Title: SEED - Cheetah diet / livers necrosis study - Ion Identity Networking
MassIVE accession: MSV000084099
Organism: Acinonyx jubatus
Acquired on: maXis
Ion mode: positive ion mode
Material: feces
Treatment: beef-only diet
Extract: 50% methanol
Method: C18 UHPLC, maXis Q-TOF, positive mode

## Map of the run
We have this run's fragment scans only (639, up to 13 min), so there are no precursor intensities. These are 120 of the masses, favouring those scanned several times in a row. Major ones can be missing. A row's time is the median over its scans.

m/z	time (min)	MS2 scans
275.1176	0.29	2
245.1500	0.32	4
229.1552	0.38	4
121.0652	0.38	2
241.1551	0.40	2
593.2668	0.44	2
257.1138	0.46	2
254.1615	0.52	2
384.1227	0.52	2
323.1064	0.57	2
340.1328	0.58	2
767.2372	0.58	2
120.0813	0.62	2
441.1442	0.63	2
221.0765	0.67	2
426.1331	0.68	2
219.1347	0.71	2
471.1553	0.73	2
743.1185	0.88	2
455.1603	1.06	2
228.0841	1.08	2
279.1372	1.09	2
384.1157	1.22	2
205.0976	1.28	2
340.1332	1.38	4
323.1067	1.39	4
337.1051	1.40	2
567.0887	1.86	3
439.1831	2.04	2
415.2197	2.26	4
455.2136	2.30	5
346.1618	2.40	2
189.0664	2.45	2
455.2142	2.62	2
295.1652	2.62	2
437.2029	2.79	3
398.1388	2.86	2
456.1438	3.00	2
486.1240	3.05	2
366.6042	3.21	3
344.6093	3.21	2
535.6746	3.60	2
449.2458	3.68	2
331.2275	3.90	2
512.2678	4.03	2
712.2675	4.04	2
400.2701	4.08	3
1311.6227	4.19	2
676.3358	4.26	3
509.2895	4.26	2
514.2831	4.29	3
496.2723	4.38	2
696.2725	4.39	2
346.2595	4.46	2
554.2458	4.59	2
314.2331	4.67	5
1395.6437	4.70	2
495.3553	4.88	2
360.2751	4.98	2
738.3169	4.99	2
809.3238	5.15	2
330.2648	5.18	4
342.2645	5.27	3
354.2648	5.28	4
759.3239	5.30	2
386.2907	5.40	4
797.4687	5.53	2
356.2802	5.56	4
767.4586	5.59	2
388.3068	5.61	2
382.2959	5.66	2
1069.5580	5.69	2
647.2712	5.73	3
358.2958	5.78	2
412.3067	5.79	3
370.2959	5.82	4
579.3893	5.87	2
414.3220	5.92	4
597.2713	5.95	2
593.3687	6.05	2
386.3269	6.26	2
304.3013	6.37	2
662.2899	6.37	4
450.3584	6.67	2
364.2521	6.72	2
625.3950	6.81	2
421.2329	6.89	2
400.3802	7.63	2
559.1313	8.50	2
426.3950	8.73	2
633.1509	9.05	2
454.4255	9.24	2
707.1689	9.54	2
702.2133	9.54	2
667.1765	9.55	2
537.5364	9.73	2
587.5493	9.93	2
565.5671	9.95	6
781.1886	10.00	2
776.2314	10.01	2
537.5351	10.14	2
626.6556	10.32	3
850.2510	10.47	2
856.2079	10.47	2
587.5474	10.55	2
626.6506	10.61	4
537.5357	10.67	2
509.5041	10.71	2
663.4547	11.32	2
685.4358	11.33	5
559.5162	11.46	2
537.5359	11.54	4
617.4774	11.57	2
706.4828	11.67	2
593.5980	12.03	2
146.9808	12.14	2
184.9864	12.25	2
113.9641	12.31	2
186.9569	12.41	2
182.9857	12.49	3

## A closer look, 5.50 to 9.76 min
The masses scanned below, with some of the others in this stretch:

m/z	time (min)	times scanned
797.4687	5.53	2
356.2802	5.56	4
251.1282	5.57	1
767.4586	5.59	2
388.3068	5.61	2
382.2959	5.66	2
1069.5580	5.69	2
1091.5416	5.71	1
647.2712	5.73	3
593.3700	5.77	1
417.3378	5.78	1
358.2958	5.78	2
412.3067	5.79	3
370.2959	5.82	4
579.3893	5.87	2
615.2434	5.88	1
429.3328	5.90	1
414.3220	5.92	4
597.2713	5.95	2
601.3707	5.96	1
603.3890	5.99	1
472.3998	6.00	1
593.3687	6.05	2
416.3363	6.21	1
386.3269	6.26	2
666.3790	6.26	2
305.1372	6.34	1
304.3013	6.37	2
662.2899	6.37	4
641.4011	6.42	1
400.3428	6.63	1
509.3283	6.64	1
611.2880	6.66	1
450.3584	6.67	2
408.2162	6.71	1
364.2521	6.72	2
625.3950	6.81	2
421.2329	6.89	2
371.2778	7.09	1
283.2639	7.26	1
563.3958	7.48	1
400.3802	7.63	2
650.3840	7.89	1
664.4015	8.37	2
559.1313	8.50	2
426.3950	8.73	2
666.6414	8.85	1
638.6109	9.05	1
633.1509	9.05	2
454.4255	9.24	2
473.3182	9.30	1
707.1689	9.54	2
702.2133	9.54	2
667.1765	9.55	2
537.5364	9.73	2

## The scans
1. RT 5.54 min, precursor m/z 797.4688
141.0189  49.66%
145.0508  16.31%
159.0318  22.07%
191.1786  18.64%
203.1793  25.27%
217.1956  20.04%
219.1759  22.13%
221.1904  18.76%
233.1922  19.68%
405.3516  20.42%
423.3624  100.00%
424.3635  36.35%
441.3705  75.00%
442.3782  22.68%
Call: [M+H]+ of C42H68O14; a weak lead is Soyasaponin III, CC1(C)CC(O)C2(C)CCC3(C)C(=CCC4C5(C)CCC(OC6OC(C(=O)O)C(O)C(O)C6OC6OC(CO)C(O)C(O)C6O)C(C)(CO)C5CCC43C)C2C1 or something close to it.
Annotated peaks:
m/z 423.3624 C30H47O+
m/z 405.3516 C30H45+
m/z 221.1904 C15H25O+
m/z 219.1759 C15H23O+
m/z 217.1956 C16H25+
m/z 203.1793 C15H23+
m/z 145.0508 C6H9O4+
m/z 141.0189 C6H5O4+

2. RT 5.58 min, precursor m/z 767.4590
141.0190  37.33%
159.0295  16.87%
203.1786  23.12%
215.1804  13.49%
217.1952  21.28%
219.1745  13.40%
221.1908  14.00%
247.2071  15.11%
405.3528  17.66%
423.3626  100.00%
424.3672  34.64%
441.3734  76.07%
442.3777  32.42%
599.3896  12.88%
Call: Likely Soyasaponin IV, CC1(C)CC(O)C2(C)CCC3(C)C(=CCC4C5(C)CCC(OC6OC(C(=O)O)C(O)C(O)C6OC6OCC(O)C(O)C6O)C(C)(CO)C5CCC43C)C2C1 or a close isomer (C41H66O13, [M+H]+).
Annotated peaks:
m/z 441.3734 C30H49O2+
m/z 423.3626 C30H47O+
m/z 405.3528 C30H45+
m/z 247.2071 C17H27O+
m/z 221.1908 C15H25O+
m/z 219.1745 C15H23O+
m/z 217.1952 C16H25+
m/z 215.1804 C16H23+
m/z 159.0295 C6H7O5+
m/z 141.0190 C6H5O4+
Chance of each structure for C41H66O13 [M+H]+:
Soyasaponin IV, CC1(C)CC(O)C2(C)CCC3(C)C(=CCC4C5(C)CCC(OC6OC(C(=O)O)C(O)C(O)C6OC6OCC(O)C(O)C6O)C(C)(CO)C5CCC43C)C2C1, p=0.31
CC1(C)CC(O)C2(C)CCC3(C)C(=CCC4C5(C)CCC(OC6OC(C(=O)O)C(O)C(O)C6OC6OC(CO)C(O)C6O)C(C)(CO)C5CCC43C)C2C1, p=0.05
other, p=0.64

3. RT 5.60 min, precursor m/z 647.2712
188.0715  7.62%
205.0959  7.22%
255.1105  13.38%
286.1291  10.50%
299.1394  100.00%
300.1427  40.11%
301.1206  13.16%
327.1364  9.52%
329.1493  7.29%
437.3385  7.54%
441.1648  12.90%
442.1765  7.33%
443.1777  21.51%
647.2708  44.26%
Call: No confident formula. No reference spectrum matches.

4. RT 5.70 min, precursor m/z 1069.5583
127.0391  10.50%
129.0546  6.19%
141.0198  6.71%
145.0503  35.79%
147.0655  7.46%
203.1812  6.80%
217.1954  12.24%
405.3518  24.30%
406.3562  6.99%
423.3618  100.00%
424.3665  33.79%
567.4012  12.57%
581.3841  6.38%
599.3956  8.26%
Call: Likely Soyasaponin bg, CC1=C(O)C(=O)CC(OC2CC(C)(C)CC3C4=CCC5C6(C)CCC(OC7OC(C(=O)O)C(O)C(O)C7OC7OC(CO)C(O)C(O)C7OC7OC(C)C(O)C(O)C7O)C(C)(CO)C6CCC5(C)C4(C)CCC23C)O1 or a close isomer (C54H84O21, [M+H]+).
Annotated peaks:
m/z 599.3956 C36H55O7+
m/z 423.3618 C30H47O+
m/z 405.3518 C30H45+
m/z 217.1954 C16H25+
m/z 203.1812 C15H23+
m/z 147.0655 C6H11O4+
m/z 145.0503 C6H9O4+
m/z 129.0546 C6H9O3+
m/z 127.0391 C6H7O3+

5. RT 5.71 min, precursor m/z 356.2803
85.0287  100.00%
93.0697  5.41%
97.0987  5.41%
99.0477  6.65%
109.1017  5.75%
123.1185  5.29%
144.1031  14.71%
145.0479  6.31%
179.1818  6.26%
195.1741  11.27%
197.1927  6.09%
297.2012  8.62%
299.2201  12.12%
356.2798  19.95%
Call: Ion formula C20H38NO4+; adduct and structure open. Likely class: Fatty Acyls. A better scan would help confirm this.
Annotated peaks:
m/z 356.2798 C20H38NO4+ precursor
m/z 195.1741 C13H23O+ (loss of C7H15NO3)
m/z 144.1031 C7H14NO2+
m/z 109.1017 C8H13+
m/z 93.0697 C7H9+
m/z 85.0287 C4H5O2+

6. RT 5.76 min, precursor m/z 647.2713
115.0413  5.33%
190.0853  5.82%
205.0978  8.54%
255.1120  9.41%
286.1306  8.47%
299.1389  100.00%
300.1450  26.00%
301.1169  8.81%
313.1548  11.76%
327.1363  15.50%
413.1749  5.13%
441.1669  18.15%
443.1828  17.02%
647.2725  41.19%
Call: Ranked ion formulas (unconfirmed): C34H39N4O9+ 0.12. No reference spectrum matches.

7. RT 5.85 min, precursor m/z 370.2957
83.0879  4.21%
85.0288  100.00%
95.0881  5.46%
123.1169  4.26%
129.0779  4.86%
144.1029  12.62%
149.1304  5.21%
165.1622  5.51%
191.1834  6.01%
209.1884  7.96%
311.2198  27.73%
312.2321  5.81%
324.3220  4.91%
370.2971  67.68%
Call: A weak lead: CAR 14:1, C21H40NO4, [M]+. A better scan would help confirm this.
Annotated peaks:
m/z 370.2971 C21H40NO4+ precursor
m/z 144.1029 C7H14NO2+
m/z 123.1169 C9H15+
m/z 85.0288 C4H5O2+

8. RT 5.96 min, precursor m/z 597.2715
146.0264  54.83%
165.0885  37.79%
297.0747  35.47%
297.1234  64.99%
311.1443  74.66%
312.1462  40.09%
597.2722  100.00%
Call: Ion formula C34H37N4O6+; adduct and structure open. A better scan would help confirm this.
Annotated peaks:
m/z 597.2722 C34H37N4O6+ precursor
m/z 312.1462 C15H22NO6+
m/z 311.1443 C23H19O+
m/z 297.1234 C17H17N2O3+
m/z 297.0747 C15H11N3O4+•

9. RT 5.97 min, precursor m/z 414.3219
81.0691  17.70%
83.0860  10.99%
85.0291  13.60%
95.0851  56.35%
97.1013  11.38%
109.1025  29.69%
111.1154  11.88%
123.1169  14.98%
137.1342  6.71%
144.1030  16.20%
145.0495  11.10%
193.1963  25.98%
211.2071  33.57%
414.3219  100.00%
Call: A weak lead: CAR 16:1;O, C23H43NO5, [M+H]+.
Annotated peaks:
m/z 414.3219 C23H44NO5+ precursor
m/z 211.2071 C14H27O+
m/z 193.1963 C14H25+
m/z 145.0495 C6H9O4+
m/z 144.1030 C7H14NO2+
m/z 123.1169 C9H15+
m/z 109.1025 C8H13+
m/z 97.1013 C7H13+
m/z 95.0851 C7H11+
m/z 85.0291 C4H5O2+
m/z 83.0860 C6H11+

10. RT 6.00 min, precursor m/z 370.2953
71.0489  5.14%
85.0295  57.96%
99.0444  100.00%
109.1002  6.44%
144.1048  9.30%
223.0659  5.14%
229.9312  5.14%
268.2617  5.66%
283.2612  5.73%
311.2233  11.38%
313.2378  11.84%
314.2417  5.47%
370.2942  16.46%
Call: Ion C21H40NO4+, likely [M]+ of C21H40NO4; structure open.
Annotated peaks:
m/z 370.2942 C21H40NO4+ precursor
m/z 313.2378 C18H33O4+ (loss of C3H7N)
m/z 311.2233 C18H31O4+ (loss of C3H9N)
m/z 99.0444 C5H7O2+
m/z 85.0295 C4H5O2+
m/z 71.0489 C4H7O+

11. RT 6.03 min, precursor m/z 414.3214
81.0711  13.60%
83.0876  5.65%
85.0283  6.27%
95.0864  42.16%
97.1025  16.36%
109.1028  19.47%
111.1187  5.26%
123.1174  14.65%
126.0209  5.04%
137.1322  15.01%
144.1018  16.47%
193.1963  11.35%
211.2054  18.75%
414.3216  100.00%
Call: A weak lead: CAR 16:1;O, C23H43NO5, [M+H]+.
Annotated peaks:
m/z 414.3216 C23H44NO5+ precursor
m/z 211.2054 C14H27O+
m/z 193.1963 C14H25+
m/z 144.1018 C7H14NO2+
m/z 137.1322 C10H17+
m/z 123.1174 C9H15+
m/z 95.0864 C7H11+
m/z 85.0283 C4H5O2+

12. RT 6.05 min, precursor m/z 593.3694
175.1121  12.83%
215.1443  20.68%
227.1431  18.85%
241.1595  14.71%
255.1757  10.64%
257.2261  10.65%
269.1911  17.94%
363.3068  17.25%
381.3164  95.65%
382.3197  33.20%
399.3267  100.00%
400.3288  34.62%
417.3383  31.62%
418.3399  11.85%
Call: Ion C33H53O9+, likely [M+H]+ of C33H52O9; structure open.
Annotated peaks:
m/z 417.3383 C27H45O3+ (loss of C6H8O6)
m/z 399.3267 C27H43O2+ (loss of C6H10O7)
m/z 381.3164 C27H41O+
m/z 363.3068 C27H39+
m/z 269.1911 C19H25O+
m/z 257.2261 C19H29+
m/z 255.1757 C18H23O+
m/z 241.1595 C17H21O+
m/z 227.1431 C16H19O+
m/z 215.1443 C15H19O+
m/z 175.1121 C12H15O+

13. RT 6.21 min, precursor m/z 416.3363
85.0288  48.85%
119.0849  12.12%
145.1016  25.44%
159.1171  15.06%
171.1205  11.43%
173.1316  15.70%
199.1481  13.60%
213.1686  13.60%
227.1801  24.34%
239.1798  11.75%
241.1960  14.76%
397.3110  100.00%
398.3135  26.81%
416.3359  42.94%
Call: Ion formula probably C23H46NO5+.

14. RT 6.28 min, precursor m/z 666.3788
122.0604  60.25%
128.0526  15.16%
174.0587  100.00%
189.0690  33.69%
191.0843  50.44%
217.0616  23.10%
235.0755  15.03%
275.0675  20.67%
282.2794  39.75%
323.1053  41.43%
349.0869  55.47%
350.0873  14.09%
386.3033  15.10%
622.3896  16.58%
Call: Ion formula probably C34H56N3O8S+.
Annotated peaks:
m/z 622.3896 C33H56N3O6S+ (loss of CO2)
m/z 386.3033 C20H40N3O4+
m/z 282.2794 C18H36NO+
m/z 275.0675 C13H11N2O5+
m/z 217.0616 C11H9N2O3+
m/z 189.0690 C7H13N2O2S+
m/z 174.0587 C7H12NO2S+
m/z 128.0526 C6H10NS+
m/z 122.0604 C7H8NO+

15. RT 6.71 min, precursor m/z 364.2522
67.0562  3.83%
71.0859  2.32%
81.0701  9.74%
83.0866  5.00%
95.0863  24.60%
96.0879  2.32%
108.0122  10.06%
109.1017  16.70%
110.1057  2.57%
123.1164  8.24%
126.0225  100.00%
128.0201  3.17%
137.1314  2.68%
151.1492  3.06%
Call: [M+H]+, C18H37NO4S, CCCCCCCCCCCCCCCC(=O)NCCS(=O)(=O)O, Tau-C16:0 [level 2] Chain, branch and double-bond positions are not determined.
Annotated peaks:
m/z 126.0225 C2H8NO3S+
m/z 123.1164 C9H15+
m/z 109.1017 C8H13+
m/z 108.0122 C2H6NO2S+
m/z 95.0863 C7H11+
m/z 83.0866 C6H11+
m/z 81.0701 C6H9+

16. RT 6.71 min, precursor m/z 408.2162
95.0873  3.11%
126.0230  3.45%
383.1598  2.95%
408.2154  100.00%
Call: Elutes with scan 15, and together they fit one molecule, C18H37NO4S, as [M+H]+ there and [M+2Na-H]+ here. Without that clue: Ion formula probably C25H30NO4+. Possibly formed in the source.

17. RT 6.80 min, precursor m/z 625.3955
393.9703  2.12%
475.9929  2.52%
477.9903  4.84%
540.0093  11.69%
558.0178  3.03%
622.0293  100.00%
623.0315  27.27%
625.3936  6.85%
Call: Ion formula probably C34H57O10+. This spectrum alone may not be enough to confirm it. Much of the strong signal is not assigned to this ion.

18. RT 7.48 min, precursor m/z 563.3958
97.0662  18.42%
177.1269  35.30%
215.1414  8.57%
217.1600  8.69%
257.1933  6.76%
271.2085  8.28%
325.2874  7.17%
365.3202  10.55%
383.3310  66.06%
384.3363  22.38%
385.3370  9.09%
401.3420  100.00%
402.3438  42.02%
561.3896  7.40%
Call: Mass differences fit C6H10O5 to 401.3420, C6H12O6 to 383.3310. No confident formula. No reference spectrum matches.

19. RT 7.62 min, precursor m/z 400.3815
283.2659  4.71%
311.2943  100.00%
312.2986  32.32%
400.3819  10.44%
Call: Ion formula probably C24H50NO3+.
Annotated peaks:
m/z 400.3819 C24H50NO3+ precursor
m/z 311.2943 C20H39O2+ (loss of C4H11NO)
Chance of each structure for C24H50NO3 [M]+:
2-hydroxyethyl-dimethyl-(2-octadecanoyloxyethyl)azanium, CCCCCCCCCCCCCCCCCC(=O)OCC[N+](C)(C)CCO, p=0.45
other, p=0.55

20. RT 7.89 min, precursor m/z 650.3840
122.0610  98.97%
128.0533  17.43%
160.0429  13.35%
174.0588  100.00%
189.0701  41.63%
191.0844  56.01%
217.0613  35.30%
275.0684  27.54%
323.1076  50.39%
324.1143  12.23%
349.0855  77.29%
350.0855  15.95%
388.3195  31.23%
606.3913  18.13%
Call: Ion formula probably C34H56N3O7S+.
Annotated peaks:
m/z 350.0855 C20H16NO3S+
m/z 324.1143 C21H14N3O+
m/z 275.0684 C13H11N2O5+
m/z 217.0613 C11H9N2O3+
m/z 191.0844 C7H15N2O2S+
m/z 174.0588 C7H12NO2S+
m/z 160.0429 C6H10NO2S+
m/z 128.0533 C6H10NS+
m/z 122.0610 C7H8NO+

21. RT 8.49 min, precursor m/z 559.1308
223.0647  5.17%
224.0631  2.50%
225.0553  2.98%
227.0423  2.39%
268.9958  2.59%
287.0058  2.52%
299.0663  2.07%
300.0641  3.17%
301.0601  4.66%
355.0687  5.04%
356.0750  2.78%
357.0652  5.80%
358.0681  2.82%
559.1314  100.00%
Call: Likely siloxane background ion. A better scan would help confirm this.

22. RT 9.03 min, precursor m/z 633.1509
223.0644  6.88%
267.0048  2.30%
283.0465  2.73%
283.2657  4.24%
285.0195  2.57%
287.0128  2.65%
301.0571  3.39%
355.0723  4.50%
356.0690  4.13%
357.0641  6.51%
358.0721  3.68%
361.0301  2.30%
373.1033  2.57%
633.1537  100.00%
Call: Likely siloxane background ion. A better scan would help confirm this.

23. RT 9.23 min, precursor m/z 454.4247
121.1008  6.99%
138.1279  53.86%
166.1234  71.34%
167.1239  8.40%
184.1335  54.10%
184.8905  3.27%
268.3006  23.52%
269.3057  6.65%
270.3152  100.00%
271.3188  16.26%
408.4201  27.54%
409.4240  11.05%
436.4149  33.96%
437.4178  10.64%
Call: [M+H]+ of C28H55NO3; a weak lead is 10-(octadecylamino)-10-oxodecanoic acid, CCCCCCCCCCCCCCCCCCNC(=O)CCCCCCCCC(=O)O or something close to it. Likely class: Fatty Acyls.
Annotated peaks:
m/z 436.4149 C28H54NO2+ (loss of H2O)
m/z 408.4201 C27H54NO+ (loss of CH2O2)
m/z 270.3152 C18H40N+ (loss of C10H16O3)
m/z 268.3006 C18H38N+ (loss of C10H18O3)
m/z 184.1335 C10H18NO2+
m/z 166.1234 C10H16NO+
m/z 138.1279 C9H16N+
m/z 121.1008 C9H13+

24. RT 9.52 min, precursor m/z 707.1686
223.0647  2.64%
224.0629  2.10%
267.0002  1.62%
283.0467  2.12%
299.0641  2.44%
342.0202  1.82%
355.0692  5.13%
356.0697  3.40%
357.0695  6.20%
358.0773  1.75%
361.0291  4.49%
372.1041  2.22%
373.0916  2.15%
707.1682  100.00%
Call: Likely siloxane background ion. A better scan would help confirm this.

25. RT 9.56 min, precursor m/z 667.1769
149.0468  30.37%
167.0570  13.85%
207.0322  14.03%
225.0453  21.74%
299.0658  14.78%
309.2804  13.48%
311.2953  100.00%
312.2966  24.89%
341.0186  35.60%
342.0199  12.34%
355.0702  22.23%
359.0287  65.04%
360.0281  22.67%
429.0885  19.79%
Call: Likely siloxane background ion.

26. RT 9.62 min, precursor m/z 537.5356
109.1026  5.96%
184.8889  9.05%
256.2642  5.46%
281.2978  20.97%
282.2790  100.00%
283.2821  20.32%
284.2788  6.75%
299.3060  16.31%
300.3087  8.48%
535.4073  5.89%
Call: [M+H]+ of C34H68N2O2; a weak lead is N-[2-(hexadecanoylamino)ethyl]hexadecanamide, CCCCCCCCCCCCCCCC(=O)NCCNC(=O)CCCCCCCCCCCCCCC or something close to it. Likely class: Fatty Acyls. A better scan would help confirm this.
Annotated peaks:
m/z 299.3060 C18H39N2O+
m/z 282.2790 C18H36NO+
m/z 256.2642 C16H34NO+

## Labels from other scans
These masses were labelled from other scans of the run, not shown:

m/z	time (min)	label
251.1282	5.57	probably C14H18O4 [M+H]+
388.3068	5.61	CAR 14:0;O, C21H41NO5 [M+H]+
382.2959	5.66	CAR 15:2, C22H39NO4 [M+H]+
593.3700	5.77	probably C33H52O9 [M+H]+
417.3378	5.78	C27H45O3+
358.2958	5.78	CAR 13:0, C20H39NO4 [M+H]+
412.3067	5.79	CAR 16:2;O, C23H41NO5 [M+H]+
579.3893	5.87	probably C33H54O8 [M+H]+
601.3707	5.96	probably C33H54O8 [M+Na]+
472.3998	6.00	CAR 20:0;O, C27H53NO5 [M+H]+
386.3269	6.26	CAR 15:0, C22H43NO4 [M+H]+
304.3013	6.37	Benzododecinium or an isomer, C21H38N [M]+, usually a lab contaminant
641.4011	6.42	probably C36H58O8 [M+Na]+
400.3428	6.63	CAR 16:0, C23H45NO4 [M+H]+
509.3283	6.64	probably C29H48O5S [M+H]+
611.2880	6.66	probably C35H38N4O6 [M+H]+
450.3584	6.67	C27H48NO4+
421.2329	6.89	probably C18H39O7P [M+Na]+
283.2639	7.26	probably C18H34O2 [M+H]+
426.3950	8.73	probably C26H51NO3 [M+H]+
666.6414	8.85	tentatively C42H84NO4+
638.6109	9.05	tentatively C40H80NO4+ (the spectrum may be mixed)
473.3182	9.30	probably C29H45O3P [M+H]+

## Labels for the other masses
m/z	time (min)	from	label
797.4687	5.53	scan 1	tentatively Soyasaponin III or an isomer, C42H68O14 [M+H]+
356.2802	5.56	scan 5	probably C20H38NO4+
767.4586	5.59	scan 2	likely Soyasaponin IV or an isomer, C41H66O13 [M+H]+
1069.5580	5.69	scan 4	likely Soyasaponin bg or an isomer, C54H84O21 [M+H]+
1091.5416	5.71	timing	probably [M+Na]+ of the molecule that gives 1069.5580 (likely Soyasaponin bg or an isomer)
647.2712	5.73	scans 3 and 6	unassigned
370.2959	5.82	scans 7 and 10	tentatively CAR 14:1, C21H40NO4 [M]+
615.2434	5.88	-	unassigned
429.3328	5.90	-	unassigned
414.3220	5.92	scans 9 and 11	tentatively CAR 16:1;O, C23H43NO5 [M+H]+
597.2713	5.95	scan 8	probably C34H37N4O6+
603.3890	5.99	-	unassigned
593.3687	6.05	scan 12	probably C33H52O9 [M+H]+
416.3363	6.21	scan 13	tentatively C23H46NO5+
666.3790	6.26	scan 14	tentatively C34H56N3O8S+
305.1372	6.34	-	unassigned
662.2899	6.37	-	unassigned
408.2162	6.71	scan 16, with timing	tentatively C25H30NO4+, though it may just be [M+2Na-H]+ of the molecule that gives 364.2521 (putatively Tau-C16:0 or an isomer)
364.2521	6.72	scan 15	putatively Tau-C16:0 or an isomer, C18H37NO4S [M+H]+
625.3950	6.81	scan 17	tentatively C34H57O10+ (the spectrum may be mixed)
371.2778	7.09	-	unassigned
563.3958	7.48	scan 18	unassigned
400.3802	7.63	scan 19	tentatively C24H50NO3+
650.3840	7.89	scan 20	tentatively C34H56N3O7S+
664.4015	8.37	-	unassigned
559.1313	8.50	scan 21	probably a siloxane background ion
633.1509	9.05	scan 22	probably a siloxane background ion
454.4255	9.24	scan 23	tentatively 10-(octadecylamino)-10-oxodecanoic acid or an isomer, C28H55NO3 [M+H]+, usually a lab contaminant
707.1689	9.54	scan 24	probably a siloxane background ion
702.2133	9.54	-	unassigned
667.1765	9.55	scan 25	probably a siloxane background ion
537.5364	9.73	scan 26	tentatively N-[2-(hexadecanoylamino)ethyl]hexadecanamide or an isomer, C34H68N2O2 [M+H]+, usually a lab contaminant

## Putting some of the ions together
- At 5.69 min, 2 masses probably come from one molecule, likely Soyasaponin bg or an isomer (C54H84O21): 1069.5580 [M+H]+ and 1091.5416 [M+Na]+.